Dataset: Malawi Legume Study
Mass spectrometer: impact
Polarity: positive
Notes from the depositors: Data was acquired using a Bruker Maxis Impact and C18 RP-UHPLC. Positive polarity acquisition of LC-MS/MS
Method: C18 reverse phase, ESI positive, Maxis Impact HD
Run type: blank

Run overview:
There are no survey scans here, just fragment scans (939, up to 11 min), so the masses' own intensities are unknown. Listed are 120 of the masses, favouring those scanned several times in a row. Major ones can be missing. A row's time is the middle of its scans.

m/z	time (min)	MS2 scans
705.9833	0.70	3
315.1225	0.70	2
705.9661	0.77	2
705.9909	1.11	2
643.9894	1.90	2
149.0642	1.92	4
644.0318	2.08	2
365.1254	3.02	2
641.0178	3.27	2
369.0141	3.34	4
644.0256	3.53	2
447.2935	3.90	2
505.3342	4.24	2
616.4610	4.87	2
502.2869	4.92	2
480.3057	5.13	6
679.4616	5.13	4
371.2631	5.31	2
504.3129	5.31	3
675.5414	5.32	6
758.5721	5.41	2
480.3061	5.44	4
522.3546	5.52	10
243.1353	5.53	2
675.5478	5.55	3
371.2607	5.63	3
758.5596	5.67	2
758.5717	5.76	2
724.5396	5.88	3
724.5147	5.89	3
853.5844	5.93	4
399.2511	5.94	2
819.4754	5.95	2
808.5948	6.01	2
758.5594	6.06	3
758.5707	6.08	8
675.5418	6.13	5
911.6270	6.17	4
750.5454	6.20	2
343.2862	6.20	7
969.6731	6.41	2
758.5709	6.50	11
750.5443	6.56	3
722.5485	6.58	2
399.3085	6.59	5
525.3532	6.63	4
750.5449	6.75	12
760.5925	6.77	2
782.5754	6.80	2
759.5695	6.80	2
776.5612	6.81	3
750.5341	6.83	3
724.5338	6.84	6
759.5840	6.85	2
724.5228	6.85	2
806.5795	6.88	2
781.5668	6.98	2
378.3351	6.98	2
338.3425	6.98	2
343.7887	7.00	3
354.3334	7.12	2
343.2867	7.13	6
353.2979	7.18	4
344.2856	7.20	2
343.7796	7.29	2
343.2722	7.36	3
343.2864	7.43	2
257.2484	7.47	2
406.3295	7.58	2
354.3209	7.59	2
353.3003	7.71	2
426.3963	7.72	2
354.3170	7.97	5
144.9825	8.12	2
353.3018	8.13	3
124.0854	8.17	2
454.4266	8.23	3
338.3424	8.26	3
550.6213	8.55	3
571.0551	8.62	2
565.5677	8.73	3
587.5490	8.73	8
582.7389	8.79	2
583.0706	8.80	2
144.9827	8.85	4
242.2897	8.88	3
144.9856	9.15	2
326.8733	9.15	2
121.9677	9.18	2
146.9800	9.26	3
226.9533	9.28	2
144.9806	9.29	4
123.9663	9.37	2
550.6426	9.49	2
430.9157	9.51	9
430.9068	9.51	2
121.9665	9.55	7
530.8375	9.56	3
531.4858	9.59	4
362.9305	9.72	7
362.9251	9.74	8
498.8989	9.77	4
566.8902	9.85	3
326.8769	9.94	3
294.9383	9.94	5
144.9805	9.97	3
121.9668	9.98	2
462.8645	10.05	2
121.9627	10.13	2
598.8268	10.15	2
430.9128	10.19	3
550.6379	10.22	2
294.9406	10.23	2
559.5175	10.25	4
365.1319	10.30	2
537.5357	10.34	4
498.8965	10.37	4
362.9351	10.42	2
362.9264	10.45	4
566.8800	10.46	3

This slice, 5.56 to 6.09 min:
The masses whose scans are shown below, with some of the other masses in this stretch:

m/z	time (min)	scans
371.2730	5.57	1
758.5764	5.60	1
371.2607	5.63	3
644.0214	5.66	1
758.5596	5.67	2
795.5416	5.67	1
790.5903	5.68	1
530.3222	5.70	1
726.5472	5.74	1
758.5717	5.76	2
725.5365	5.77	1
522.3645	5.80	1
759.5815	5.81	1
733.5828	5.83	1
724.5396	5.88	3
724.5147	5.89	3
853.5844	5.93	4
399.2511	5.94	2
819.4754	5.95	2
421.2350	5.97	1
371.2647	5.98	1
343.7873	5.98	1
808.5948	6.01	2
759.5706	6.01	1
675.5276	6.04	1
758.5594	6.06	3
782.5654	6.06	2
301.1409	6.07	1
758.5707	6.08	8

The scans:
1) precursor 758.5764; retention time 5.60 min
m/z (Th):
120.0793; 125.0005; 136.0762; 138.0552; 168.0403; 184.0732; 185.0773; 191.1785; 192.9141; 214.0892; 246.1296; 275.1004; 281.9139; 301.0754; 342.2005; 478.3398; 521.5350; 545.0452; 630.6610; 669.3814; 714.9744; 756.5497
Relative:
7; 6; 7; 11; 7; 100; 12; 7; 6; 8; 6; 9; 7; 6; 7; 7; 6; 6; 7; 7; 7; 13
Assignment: Tentatively the lipid PC 34:2 (C42H80NO8P, [M+H]+). A better scan would help confirm this.
Peak assignments: 246.1296 C18H16N+; 191.1785 C14H23+; 184.0732 C5H15NO4P+; 138.0552 C7H8NO2+; 136.0762 C8H10NO+; 125.0005 C2H6O4P+

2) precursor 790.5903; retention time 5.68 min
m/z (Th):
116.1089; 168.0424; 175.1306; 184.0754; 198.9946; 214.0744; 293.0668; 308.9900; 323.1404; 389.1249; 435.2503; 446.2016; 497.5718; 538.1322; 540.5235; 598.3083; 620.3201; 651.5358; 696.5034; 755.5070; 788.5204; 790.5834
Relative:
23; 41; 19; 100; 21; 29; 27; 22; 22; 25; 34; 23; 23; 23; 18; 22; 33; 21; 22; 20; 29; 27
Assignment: Ion formula probably C43H85NO9P+. Another ion of the same compound would help confirm this.

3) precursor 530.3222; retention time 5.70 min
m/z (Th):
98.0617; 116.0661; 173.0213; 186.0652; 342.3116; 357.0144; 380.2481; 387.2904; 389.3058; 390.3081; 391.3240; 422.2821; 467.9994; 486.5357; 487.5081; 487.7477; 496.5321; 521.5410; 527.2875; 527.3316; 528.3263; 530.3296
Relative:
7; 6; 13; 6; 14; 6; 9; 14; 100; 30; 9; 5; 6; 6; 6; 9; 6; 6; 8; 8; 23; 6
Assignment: Level 3: LPE 22:4 | C27H48NO7P | [M+H]+. The chain is known only by its carbons and double bonds.
Peak assignments: 530.3296 C27H49NO7P+ (precursor); 422.2821 C24H41NO3P+ loss of C3H8O4; 391.3240 C25H43O3+ loss of C2H6NO4P; 389.3058 C25H41O3+ loss of C2H8NO4P; 387.2904 C25H39O3+; 173.0213 C3H10O6P+

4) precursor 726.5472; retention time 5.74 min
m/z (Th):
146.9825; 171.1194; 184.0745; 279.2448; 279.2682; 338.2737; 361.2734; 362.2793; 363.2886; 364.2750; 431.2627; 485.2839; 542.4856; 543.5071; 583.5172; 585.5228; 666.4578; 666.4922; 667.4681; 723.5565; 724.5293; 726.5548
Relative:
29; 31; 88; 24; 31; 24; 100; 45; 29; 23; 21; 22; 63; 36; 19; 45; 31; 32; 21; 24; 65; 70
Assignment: Unknown.

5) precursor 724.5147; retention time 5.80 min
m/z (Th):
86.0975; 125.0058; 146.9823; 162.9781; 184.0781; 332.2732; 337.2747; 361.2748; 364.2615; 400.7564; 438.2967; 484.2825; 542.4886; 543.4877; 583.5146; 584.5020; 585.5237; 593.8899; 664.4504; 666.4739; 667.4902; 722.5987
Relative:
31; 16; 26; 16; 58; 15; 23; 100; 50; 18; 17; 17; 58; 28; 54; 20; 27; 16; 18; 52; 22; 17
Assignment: Low-mass fragments fit 86.0975 C5H12N+.

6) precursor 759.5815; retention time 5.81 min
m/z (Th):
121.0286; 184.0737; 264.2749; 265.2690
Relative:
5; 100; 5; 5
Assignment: Probably SM 40:6;O2, C45H81N2O6P, as [M+H-H2O]+.
Peak assignments: 184.0737 C5H15NO4P+; 121.0286 C7H5O2+

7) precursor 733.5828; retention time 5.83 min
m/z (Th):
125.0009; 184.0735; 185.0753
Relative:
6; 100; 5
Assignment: Tentatively the lipid SM 35:1;O3 (C40H81N2O7P, [M+H]+).
Peak assignments: 184.0735 C5H15NO4P+; 125.0009 C2H6O4P+

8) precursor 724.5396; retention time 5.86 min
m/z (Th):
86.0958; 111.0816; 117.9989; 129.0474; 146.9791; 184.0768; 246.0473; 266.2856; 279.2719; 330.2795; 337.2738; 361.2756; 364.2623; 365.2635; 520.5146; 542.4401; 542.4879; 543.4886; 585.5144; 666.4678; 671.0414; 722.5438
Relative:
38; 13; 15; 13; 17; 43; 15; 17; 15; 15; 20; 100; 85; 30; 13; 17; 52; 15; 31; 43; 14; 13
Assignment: Low-mass fragments fit 111.0816 C7H11O+, 86.0958 C5H12N+.

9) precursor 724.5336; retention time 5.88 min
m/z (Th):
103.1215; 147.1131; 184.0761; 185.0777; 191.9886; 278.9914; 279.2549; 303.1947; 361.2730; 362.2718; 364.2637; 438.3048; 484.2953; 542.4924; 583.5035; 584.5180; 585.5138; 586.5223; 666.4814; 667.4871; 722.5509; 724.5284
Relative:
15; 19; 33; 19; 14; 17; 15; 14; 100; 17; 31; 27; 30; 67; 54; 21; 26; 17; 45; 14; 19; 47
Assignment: Unassigned.

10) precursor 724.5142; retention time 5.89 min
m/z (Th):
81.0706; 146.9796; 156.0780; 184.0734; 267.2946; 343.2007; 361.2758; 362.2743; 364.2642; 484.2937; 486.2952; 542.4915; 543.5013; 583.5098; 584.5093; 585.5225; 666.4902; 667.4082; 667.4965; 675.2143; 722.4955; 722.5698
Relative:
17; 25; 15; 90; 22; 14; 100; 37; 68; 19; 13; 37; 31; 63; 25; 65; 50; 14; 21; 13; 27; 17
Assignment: Low-mass fragments fit 81.0706 C6H9+.

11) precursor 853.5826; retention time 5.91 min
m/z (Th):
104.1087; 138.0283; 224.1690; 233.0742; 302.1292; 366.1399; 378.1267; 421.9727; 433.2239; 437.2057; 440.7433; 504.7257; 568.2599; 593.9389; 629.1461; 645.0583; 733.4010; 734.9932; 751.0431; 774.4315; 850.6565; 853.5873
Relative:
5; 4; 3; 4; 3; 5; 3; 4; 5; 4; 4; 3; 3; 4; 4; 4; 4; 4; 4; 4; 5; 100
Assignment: Ion formula probably C42H86NaO15+. Another ion of the same compound would help confirm this.

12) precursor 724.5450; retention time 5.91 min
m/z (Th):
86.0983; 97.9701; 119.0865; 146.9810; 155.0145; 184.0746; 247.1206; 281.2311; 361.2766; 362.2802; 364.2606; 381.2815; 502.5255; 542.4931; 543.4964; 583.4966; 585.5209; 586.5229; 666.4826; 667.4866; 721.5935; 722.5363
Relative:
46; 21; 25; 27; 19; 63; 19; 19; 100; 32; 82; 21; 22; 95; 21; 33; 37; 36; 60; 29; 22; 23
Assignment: Low-mass fragments fit 119.0865 C9H11+.

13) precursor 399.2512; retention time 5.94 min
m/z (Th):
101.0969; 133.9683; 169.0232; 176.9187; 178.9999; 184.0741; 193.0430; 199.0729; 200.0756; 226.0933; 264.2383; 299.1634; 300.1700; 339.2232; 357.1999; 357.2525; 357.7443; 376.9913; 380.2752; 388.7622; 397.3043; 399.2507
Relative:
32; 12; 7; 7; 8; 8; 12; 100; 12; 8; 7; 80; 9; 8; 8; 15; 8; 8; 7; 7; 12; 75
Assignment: [M+H]+ of C18H39O7P; probably Tri(butoxyethyl)phosphate, CCCCOCCOP(=O)(OCCOCCCC)OCCOCCCC or a near isomer.
Chance of each structure for C18H39O7P [M+H]+: Tri(butoxyethyl)phosphate, CCCCOCCOP(=O)(OCCOCCCC)OCCOCCCC: 0.63; tris[1-(2-methylpropoxy)ethyl] phosphate, CC(C)COC(C)OP(=O)(OC(C)OCC(C)C)OC(C)OCC(C)C: 0.07; something else: 0.30
Peak assignments: 399.2507 C18H40O7P+ (precursor); 299.1634 C12H28O6P+ loss of C6H12O; 199.0729 C6H16O5P+; 101.0969 C6H13O+

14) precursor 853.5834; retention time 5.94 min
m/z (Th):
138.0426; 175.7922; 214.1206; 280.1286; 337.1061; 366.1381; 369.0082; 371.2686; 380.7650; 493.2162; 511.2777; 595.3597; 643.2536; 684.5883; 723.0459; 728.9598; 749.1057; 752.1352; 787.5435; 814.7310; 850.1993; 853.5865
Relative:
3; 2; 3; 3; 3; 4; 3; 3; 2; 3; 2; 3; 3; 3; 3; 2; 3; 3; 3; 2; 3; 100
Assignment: Ion formula C42H86NaO15+; adduct and structure open. Another ion of the same compound would help confirm this.

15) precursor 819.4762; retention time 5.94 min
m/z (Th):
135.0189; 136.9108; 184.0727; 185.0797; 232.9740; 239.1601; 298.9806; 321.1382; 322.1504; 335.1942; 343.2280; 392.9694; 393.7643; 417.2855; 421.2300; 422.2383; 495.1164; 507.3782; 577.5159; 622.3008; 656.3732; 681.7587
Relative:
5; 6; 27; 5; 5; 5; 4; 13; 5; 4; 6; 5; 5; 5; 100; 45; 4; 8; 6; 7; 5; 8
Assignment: Appears at about the same time as scan 13, and the two masses fit one molecule, C18H39O7P, as [M+H]+ there and [2M+Na]+ here. That would make the ion C36H78NaO14P2+.
Peak assignments: 507.3782 C27H56O6P+; 135.0189 C2H9NaO3P+

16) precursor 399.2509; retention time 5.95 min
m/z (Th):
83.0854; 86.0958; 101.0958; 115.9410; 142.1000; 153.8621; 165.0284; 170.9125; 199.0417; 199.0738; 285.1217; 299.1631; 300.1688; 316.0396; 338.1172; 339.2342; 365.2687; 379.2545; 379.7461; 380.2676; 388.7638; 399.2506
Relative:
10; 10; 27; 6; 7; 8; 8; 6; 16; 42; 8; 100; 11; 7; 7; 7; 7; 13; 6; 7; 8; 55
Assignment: [M+H]+ of C18H39O7P; best candidate, uncertain: Tri(butoxyethyl)phosphate, CCCCOCCOP(=O)(OCCOCCCC)OCCOCCCC.
Chance of each structure for C18H39O7P [M+H]+: Tri(butoxyethyl)phosphate, CCCCOCCOP(=O)(OCCOCCCC)OCCOCCCC: 0.70; tris[1-(2-methylpropoxy)ethyl] phosphate, CC(C)COC(C)OP(=O)(OC(C)OCC(C)C)OC(C)OCC(C)C: 0.04; something else: 0.26
Peak assignments: 399.2506 C18H40O7P+ (precursor); 299.1631 C12H28O6P+ loss of C6H12O; 199.0738 C6H16O5P+; 101.0958 C6H13O+; 83.0854 C6H11+

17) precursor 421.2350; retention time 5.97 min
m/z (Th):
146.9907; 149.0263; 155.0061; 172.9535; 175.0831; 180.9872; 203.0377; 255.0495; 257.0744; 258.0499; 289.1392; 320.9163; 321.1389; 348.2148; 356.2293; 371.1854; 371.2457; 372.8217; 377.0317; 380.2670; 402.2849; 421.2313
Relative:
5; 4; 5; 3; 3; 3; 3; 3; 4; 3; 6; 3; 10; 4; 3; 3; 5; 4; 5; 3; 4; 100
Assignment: Elutes with scan 13, and together they fit one molecule, C18H39O7P, as [M+H]+ there and [M+Na]+ here. The ion is then C18H39NaO7P+.

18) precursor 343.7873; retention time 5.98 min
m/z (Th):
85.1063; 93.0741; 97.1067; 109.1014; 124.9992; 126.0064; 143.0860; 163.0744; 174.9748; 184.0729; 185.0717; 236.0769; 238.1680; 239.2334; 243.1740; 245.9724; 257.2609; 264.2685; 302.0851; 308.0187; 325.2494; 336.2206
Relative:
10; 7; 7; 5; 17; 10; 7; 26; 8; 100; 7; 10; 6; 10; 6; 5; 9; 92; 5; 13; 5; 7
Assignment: Low-mass fragments fit 143.0860 C11H11+, 109.1014 C8H13+.

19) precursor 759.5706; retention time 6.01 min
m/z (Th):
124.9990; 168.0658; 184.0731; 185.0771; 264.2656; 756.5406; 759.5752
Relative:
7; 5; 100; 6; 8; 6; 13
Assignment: Probably PC 34:2, C42H80NO8P, as [M+H]+. What was isolated is the M+1 isotope of that ion.

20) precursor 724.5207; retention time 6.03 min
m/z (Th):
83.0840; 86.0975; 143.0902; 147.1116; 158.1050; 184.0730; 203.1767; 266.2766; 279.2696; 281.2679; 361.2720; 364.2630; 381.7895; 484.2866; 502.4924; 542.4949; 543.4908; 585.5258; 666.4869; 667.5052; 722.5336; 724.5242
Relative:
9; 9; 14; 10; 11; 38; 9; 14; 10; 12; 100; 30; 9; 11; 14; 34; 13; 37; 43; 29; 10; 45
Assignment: Ion formula probably C39H76NNaO7P+. Another ion of the same compound would help confirm this.
Peak assignments: 724.5242 C39H76NNaO7P+ (precursor); 502.4924 C32H65NNaO+; 279.2696 C19H35O+; 86.0975 C5H12N+

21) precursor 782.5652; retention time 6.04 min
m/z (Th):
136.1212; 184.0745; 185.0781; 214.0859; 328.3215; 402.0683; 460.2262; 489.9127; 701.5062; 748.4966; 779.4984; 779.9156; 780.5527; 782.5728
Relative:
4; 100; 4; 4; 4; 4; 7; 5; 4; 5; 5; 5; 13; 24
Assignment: Probably PC 36:4, C44H80NO8P, as [M+H]+.
Peak assignments: 782.5728 C44H81NO8P+ (precursor); 328.3215 C20H42NO2+; 214.0859 C13H12NO2+

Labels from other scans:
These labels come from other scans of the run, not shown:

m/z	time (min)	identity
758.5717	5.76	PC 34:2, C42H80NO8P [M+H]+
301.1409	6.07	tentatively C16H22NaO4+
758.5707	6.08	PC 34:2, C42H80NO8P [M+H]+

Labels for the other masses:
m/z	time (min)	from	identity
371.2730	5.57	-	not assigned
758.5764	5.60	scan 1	tentatively PC 34:2, C42H80NO8P [M+H]+
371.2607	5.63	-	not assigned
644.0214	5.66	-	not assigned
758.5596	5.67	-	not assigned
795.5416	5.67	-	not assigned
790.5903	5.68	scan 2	tentatively C43H85NO9P+
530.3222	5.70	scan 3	LPE 22:4, C27H48NO7P [M+H]+
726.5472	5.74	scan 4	not assigned
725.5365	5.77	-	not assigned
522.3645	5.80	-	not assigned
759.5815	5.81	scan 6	likely SM 40:6;O2, C45H81N2O6P [M+H-H2O]+
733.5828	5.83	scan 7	tentatively SM 35:1;O3, C40H81N2O7P [M+H]+
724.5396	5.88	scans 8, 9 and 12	not assigned
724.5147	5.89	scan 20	tentatively C39H76NNaO7P+
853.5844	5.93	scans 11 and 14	tentatively C42H86NaO15+
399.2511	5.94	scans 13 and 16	likely Tri(butoxyethyl)phosphate or an isomer, C18H39O7P [M+H]+, usually a lab contaminant
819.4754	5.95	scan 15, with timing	probably [2M+Na]+ of the molecule that gives 399.2511 (likely Tri(butoxyethyl)phosphate or an isomer), usually a lab contaminant
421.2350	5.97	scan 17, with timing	probably [M+Na]+ of the molecule that gives 399.2511 (likely Tri(butoxyethyl)phosphate or an isomer), usually a lab contaminant
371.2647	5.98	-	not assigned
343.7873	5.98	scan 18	not assigned
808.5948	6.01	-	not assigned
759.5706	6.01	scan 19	perhaps an isotope peak of C42H81NO8P+
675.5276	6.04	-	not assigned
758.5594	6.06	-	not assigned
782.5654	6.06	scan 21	likely PC 36:4, C44H80NO8P [M+H]+

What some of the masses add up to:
- At 5.94 min, 3 masses probably come from one molecule, likely Tri(butoxyethyl)phosphate or an isomer (C18H39O7P), usually a lab contaminant: 399.2511 [M+H]+, 421.2350 [M+Na]+ and 819.4754 [2M+Na]+.